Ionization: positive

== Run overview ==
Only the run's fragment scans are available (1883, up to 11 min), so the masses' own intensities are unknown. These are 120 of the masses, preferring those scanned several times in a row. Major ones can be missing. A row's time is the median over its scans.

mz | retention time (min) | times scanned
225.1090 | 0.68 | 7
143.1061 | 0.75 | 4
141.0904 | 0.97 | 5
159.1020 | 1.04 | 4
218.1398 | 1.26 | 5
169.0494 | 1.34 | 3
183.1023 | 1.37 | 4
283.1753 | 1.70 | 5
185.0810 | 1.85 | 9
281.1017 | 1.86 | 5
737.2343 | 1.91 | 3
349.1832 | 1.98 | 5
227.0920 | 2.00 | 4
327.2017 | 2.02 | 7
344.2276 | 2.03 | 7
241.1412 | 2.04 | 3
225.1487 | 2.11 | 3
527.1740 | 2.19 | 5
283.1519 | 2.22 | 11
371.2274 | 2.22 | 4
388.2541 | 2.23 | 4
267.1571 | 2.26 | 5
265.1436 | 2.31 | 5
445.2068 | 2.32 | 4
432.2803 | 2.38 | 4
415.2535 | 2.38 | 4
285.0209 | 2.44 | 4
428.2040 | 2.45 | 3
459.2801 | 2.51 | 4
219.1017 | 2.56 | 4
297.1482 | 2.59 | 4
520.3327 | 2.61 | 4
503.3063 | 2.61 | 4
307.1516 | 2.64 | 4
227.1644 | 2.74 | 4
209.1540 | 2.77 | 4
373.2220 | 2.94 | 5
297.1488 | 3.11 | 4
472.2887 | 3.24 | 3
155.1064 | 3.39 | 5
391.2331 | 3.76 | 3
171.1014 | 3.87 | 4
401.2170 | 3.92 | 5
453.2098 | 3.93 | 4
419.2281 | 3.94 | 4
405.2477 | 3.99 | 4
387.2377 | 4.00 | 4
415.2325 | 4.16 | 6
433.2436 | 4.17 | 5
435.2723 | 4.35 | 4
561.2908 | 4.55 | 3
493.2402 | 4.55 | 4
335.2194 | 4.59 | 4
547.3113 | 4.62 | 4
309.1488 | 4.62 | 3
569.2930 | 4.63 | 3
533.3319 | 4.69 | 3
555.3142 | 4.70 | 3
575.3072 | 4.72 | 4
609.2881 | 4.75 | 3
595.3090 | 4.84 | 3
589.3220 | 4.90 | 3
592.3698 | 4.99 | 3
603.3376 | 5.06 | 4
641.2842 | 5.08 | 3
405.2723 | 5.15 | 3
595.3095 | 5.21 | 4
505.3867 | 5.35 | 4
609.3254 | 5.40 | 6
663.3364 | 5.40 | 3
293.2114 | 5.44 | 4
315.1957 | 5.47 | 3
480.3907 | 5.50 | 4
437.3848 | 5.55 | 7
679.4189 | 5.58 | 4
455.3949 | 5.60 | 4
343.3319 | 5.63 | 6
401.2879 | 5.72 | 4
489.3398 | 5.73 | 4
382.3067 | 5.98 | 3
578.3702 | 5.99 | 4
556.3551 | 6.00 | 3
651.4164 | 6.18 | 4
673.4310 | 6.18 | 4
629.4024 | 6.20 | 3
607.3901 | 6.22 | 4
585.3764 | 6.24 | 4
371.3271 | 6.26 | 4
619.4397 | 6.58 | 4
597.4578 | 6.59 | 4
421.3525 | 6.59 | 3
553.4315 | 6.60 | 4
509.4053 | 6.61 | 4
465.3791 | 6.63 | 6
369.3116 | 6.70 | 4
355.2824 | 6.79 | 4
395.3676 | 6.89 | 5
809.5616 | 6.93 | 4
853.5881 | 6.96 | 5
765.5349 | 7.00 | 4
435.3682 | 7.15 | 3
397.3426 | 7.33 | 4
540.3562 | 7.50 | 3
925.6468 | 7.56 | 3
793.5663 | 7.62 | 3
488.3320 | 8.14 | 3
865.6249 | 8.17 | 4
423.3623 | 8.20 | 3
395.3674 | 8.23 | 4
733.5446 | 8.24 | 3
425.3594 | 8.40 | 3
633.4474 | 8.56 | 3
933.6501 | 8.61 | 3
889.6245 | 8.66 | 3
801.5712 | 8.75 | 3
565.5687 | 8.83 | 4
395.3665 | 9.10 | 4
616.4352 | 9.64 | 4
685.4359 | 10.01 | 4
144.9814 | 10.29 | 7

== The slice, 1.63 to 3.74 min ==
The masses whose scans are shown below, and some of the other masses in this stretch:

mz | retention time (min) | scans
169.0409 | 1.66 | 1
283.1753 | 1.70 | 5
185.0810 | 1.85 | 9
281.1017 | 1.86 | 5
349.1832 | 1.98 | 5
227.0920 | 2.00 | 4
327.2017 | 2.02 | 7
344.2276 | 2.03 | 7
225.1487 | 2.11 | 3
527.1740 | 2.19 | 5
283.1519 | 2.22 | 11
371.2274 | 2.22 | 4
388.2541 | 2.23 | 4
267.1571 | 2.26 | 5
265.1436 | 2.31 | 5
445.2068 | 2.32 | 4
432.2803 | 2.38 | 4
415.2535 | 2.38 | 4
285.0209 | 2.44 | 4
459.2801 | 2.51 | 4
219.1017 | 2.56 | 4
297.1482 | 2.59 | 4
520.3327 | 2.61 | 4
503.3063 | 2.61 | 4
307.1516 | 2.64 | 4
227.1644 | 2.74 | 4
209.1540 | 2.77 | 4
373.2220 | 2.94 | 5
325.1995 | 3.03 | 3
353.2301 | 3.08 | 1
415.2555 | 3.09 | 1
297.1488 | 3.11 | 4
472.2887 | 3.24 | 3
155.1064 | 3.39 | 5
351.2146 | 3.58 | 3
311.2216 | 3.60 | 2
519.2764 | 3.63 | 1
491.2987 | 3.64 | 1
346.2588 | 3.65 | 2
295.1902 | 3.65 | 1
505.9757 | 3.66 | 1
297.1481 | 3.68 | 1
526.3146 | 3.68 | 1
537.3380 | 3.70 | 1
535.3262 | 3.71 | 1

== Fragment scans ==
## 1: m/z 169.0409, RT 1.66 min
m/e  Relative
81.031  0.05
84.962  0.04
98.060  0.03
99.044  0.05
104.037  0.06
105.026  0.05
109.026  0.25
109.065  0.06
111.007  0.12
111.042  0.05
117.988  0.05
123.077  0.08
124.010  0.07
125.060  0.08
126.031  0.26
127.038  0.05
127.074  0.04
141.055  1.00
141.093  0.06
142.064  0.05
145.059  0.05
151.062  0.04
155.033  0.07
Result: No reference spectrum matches. Formula: undetermined. Small ions: 109.065 C7H9O+.

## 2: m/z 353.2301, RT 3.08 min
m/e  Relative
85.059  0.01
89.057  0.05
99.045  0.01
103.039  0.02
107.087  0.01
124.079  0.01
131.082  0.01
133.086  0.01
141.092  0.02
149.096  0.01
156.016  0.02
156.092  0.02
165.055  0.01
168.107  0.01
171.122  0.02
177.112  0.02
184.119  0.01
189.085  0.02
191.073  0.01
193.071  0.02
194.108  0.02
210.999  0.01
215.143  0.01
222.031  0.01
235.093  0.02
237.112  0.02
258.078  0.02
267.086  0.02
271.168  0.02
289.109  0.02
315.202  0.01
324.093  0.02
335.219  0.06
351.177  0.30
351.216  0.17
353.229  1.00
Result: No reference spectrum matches. Formula: undetermined. Losses from the precursor: H2O to 335.219. Small ions: 103.039 C4H7O3+.

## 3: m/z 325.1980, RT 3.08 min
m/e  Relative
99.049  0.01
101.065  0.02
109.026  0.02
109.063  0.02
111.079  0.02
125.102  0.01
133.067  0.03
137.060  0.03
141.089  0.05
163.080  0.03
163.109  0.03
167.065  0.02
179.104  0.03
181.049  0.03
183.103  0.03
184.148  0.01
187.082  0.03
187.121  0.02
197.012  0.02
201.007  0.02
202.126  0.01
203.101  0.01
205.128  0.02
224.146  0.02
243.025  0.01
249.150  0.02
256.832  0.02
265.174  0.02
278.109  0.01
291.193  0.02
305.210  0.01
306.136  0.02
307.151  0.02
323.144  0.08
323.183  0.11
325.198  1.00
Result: Tentative composition C16H30NaO5+.

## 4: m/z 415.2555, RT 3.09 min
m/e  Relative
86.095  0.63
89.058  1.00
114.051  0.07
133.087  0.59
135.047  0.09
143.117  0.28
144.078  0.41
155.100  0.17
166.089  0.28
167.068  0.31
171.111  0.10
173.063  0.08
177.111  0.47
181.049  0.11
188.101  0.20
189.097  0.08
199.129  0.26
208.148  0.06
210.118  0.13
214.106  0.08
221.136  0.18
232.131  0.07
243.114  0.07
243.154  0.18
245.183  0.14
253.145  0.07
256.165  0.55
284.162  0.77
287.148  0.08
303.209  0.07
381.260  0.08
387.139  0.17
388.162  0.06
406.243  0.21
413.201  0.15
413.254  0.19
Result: C19H35N4O6+; most likely C19H34N4O6 as [M+H]+. No structure assigned. This scan alone may not settle the call.
Peaks:
- 133.087: C6H13O3+
- 143.117: C7H15N2O+
- 167.068: C7H9N3O2+•
- 181.049: C9H9O4+
- 214.106: C10H16NO4+
- 256.165: C12H22N3O3+
- 287.148: C14H23O6+

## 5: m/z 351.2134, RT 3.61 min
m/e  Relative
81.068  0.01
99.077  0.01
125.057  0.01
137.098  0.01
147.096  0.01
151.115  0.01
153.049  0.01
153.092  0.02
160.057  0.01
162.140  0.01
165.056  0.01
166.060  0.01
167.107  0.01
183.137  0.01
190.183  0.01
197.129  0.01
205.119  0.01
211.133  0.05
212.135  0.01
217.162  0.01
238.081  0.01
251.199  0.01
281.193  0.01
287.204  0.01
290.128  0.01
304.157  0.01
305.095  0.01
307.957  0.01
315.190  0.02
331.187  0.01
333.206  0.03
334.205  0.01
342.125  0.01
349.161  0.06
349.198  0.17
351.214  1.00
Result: Tentative composition C18H32NaO5+. This scan alone may not settle the call.

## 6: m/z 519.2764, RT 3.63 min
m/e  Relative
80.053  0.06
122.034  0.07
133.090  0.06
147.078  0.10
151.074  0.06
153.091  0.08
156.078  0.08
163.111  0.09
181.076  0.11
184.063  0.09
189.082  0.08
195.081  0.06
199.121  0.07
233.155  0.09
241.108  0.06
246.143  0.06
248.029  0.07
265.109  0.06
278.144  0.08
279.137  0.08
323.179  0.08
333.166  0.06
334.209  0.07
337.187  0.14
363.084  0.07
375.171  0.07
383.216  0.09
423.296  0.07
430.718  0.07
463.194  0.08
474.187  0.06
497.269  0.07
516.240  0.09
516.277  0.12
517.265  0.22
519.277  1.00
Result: Tentative composition C23H44NaO11+. Another ion of the same compound would help confirm this.

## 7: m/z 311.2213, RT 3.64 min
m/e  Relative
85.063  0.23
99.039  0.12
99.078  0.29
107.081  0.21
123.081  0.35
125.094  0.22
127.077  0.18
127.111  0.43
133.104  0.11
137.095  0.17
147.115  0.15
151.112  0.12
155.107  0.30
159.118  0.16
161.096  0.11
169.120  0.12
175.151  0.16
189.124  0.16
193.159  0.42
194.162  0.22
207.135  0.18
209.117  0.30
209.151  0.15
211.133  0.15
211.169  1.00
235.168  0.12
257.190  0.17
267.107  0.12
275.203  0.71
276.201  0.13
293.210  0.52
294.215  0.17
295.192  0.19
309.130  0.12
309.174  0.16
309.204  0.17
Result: Composition C18H31O4+; not identified further. This scan alone may not settle the call.

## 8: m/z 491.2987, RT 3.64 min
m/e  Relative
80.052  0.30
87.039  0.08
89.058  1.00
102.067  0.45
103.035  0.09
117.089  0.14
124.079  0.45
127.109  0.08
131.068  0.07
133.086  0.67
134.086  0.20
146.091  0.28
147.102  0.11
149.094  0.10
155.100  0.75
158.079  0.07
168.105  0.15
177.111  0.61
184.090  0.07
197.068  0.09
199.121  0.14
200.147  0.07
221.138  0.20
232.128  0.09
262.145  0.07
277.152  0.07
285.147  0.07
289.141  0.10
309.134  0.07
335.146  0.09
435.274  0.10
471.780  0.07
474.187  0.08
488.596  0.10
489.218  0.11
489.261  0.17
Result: Tentative composition C28H43O7+. This scan alone may not settle the call. Much of the strong signal is not assigned to this ion.

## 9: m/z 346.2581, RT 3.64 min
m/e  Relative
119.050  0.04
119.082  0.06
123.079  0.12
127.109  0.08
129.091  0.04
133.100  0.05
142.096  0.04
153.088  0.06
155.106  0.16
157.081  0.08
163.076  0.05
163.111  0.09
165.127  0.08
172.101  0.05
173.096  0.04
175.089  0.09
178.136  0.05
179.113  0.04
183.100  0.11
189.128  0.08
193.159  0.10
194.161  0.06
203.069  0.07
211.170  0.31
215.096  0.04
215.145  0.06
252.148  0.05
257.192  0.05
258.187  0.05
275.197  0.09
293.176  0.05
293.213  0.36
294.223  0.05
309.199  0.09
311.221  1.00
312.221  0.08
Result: Composition C18H36NO5+; not identified further. This scan alone may not settle the call.
Peaks:
- 129.091: C7H13O2+
- 155.106: C9H15O2+
- 163.076: C10H11O2+
- 163.111: C11H15O+
- 165.127: C11H17O+
- 173.096: C12H13O+
- 311.221: C18H31O4+

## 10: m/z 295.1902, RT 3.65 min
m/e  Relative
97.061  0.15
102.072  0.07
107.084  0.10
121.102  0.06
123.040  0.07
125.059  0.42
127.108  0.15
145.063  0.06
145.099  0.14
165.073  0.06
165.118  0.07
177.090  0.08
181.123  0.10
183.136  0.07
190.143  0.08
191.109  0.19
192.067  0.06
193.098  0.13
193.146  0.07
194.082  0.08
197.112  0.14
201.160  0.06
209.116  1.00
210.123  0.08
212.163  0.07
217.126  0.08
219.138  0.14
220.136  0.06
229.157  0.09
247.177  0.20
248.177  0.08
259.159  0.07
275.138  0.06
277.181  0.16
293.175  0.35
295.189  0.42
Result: Composition C17H27O4+; not identified further.

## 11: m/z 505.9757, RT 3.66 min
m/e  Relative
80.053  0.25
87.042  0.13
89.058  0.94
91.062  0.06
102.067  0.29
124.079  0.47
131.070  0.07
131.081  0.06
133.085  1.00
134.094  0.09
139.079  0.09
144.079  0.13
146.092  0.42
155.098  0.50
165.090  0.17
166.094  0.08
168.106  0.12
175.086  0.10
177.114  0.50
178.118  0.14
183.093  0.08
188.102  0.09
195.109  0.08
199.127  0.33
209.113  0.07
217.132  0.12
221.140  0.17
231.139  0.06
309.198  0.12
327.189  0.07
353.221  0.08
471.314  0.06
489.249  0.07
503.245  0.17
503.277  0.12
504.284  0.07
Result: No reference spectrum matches. Formula: undetermined. Small ions: 146.092 C5H12N3O2+, 131.081 C5H11N2O2+, 131.070 C6H11O3+.

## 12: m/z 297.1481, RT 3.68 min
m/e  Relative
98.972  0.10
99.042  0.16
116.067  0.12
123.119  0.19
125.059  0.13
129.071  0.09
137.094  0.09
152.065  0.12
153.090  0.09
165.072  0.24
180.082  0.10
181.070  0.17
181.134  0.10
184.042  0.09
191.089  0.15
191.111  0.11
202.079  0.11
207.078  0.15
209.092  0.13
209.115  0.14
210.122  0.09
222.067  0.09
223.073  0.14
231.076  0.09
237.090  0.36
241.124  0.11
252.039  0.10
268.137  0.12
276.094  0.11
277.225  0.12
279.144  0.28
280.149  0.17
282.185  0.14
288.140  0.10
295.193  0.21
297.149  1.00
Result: Composition C19H21O3+; not identified further. This scan alone may not settle the call. Much of the strong signal is not assigned to this ion.

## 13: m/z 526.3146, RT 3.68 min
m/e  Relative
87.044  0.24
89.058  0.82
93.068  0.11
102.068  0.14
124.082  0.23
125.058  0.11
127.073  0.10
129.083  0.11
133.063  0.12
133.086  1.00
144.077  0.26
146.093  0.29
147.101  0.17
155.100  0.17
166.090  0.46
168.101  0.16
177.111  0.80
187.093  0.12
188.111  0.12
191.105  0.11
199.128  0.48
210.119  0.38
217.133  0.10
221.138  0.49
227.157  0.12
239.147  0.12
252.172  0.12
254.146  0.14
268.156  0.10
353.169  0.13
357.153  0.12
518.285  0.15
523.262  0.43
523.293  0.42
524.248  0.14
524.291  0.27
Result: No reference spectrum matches. Formula: undetermined. Small ions: 147.101 C7H15O3+, 133.086 C6H13O3+, 87.044 C4H7O2+. Possible markers: 133.086 (polyethylene glycol unit).

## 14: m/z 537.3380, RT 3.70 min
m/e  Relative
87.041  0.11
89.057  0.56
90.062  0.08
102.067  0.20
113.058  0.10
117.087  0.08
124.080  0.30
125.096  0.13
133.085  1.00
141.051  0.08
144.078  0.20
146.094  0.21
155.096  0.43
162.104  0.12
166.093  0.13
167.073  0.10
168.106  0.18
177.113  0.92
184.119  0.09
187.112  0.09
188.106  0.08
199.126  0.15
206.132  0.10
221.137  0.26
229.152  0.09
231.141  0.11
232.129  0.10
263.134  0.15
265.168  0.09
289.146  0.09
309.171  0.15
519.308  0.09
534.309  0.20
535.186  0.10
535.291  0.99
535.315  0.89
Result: Tentative composition C27H54O6PS+. This scan alone may not settle the call.

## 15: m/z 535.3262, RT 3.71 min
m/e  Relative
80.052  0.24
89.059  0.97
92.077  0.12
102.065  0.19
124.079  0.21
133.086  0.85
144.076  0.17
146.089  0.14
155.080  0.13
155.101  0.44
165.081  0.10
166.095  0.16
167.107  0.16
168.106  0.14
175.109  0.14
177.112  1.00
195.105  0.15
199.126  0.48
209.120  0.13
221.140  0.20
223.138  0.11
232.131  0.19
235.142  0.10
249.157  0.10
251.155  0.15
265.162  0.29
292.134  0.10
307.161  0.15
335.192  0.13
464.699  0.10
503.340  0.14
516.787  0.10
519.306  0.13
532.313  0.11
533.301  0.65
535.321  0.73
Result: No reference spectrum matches. Formula: undetermined. Small ions: 144.076 C5H10N3O2+, 133.086 C6H13O3+, 89.059 C4H9O2+. Possible markers: 133.086 (polyethylene glycol unit), 89.059 (polyethylene glycol unit).

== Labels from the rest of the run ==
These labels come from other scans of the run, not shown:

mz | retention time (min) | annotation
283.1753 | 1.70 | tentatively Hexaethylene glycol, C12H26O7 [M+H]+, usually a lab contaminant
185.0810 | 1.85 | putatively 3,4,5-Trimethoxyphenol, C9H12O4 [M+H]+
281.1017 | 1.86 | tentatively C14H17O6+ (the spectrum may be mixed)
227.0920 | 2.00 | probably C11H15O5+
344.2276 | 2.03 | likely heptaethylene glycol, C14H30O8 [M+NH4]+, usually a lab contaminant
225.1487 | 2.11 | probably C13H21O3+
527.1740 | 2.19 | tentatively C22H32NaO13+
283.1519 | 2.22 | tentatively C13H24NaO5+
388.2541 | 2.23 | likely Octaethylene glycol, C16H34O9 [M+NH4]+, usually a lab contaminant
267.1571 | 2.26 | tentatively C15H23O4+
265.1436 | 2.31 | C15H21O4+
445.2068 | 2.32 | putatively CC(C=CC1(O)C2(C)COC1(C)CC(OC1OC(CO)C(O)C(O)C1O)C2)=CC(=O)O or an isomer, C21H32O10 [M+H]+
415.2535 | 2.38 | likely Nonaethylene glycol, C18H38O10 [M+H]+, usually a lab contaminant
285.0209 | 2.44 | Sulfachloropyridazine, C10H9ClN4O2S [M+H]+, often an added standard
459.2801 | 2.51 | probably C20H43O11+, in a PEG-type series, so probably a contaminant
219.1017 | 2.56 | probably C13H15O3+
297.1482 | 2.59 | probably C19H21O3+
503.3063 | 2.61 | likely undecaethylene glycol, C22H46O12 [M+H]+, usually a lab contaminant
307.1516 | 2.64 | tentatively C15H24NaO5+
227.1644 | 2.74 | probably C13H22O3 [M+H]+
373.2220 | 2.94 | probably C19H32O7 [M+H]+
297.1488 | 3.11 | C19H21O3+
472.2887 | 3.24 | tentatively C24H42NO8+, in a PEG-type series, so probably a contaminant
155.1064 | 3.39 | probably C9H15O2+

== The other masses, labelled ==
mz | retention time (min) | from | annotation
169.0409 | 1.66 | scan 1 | not assigned
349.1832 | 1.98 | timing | probably [M+Na]+ of the molecule that gives 344.2276 (likely heptaethylene glycol), usually a lab contaminant
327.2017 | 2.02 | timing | probably [M+H]+ of the molecule that gives 344.2276 (likely heptaethylene glycol), usually a lab contaminant
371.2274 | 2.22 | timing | probably [M+H]+ of the molecule that gives 388.2541 (likely Octaethylene glycol), usually a lab contaminant
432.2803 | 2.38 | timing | probably [M+NH4]+ of the molecule that gives 415.2535 (likely Nonaethylene glycol), usually a lab contaminant
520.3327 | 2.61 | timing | probably [M+NH4]+ of the molecule that gives 503.3063 (likely undecaethylene glycol), usually a lab contaminant
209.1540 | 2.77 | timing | probably [M+H-H2O]+ of the molecule that gives 227.1644 (C13H22O3)
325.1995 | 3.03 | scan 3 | tentatively C16H30NaO5+
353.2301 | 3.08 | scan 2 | not assigned
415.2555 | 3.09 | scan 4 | probably C19H34N4O6 [M+H]+
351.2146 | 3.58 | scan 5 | tentatively C18H32NaO5+
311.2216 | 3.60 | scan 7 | probably C18H31O4+
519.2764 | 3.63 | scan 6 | tentatively C23H44NaO11+
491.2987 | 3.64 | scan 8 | tentatively C28H43O7+ (the spectrum may be mixed)
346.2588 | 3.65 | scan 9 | probably C18H36NO5+
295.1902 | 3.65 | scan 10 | probably C17H27O4+
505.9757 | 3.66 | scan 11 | not assigned
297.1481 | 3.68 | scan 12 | probably C19H21O3+ (the spectrum may be mixed)
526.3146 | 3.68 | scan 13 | not assigned
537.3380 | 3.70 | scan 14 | tentatively C27H54O6PS+
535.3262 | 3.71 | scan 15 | not assigned

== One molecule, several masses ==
- At 2.03 min, 3 masses probably come from one molecule, likely heptaethylene glycol (C14H30O8), usually a lab contaminant: 344.2276 [M+NH4]+, 327.2017 [M+H]+ and 349.1832 [M+Na]+.
- At 2.23 min, 2 masses probably come from one molecule, likely Octaethylene glycol (C16H34O9), usually a lab contaminant: 388.2541 [M+NH4]+ and 371.2274 [M+H]+.
- At 2.38 min, 2 masses probably come from one molecule, likely Nonaethylene glycol (C18H38O10), usually a lab contaminant: 415.2535 [M+H]+ and 432.2803 [M+NH4]+.
- At 2.61 min, 2 masses probably come from one molecule, likely undecaethylene glycol (C22H46O12), usually a lab contaminant: 503.3063 [M+H]+ and 520.3327 [M+NH4]+.
- At 2.74 min, 2 masses probably come from one molecule, C13H22O3: 227.1644 [M+H]+ and 209.1540 [M+H-H2O]+.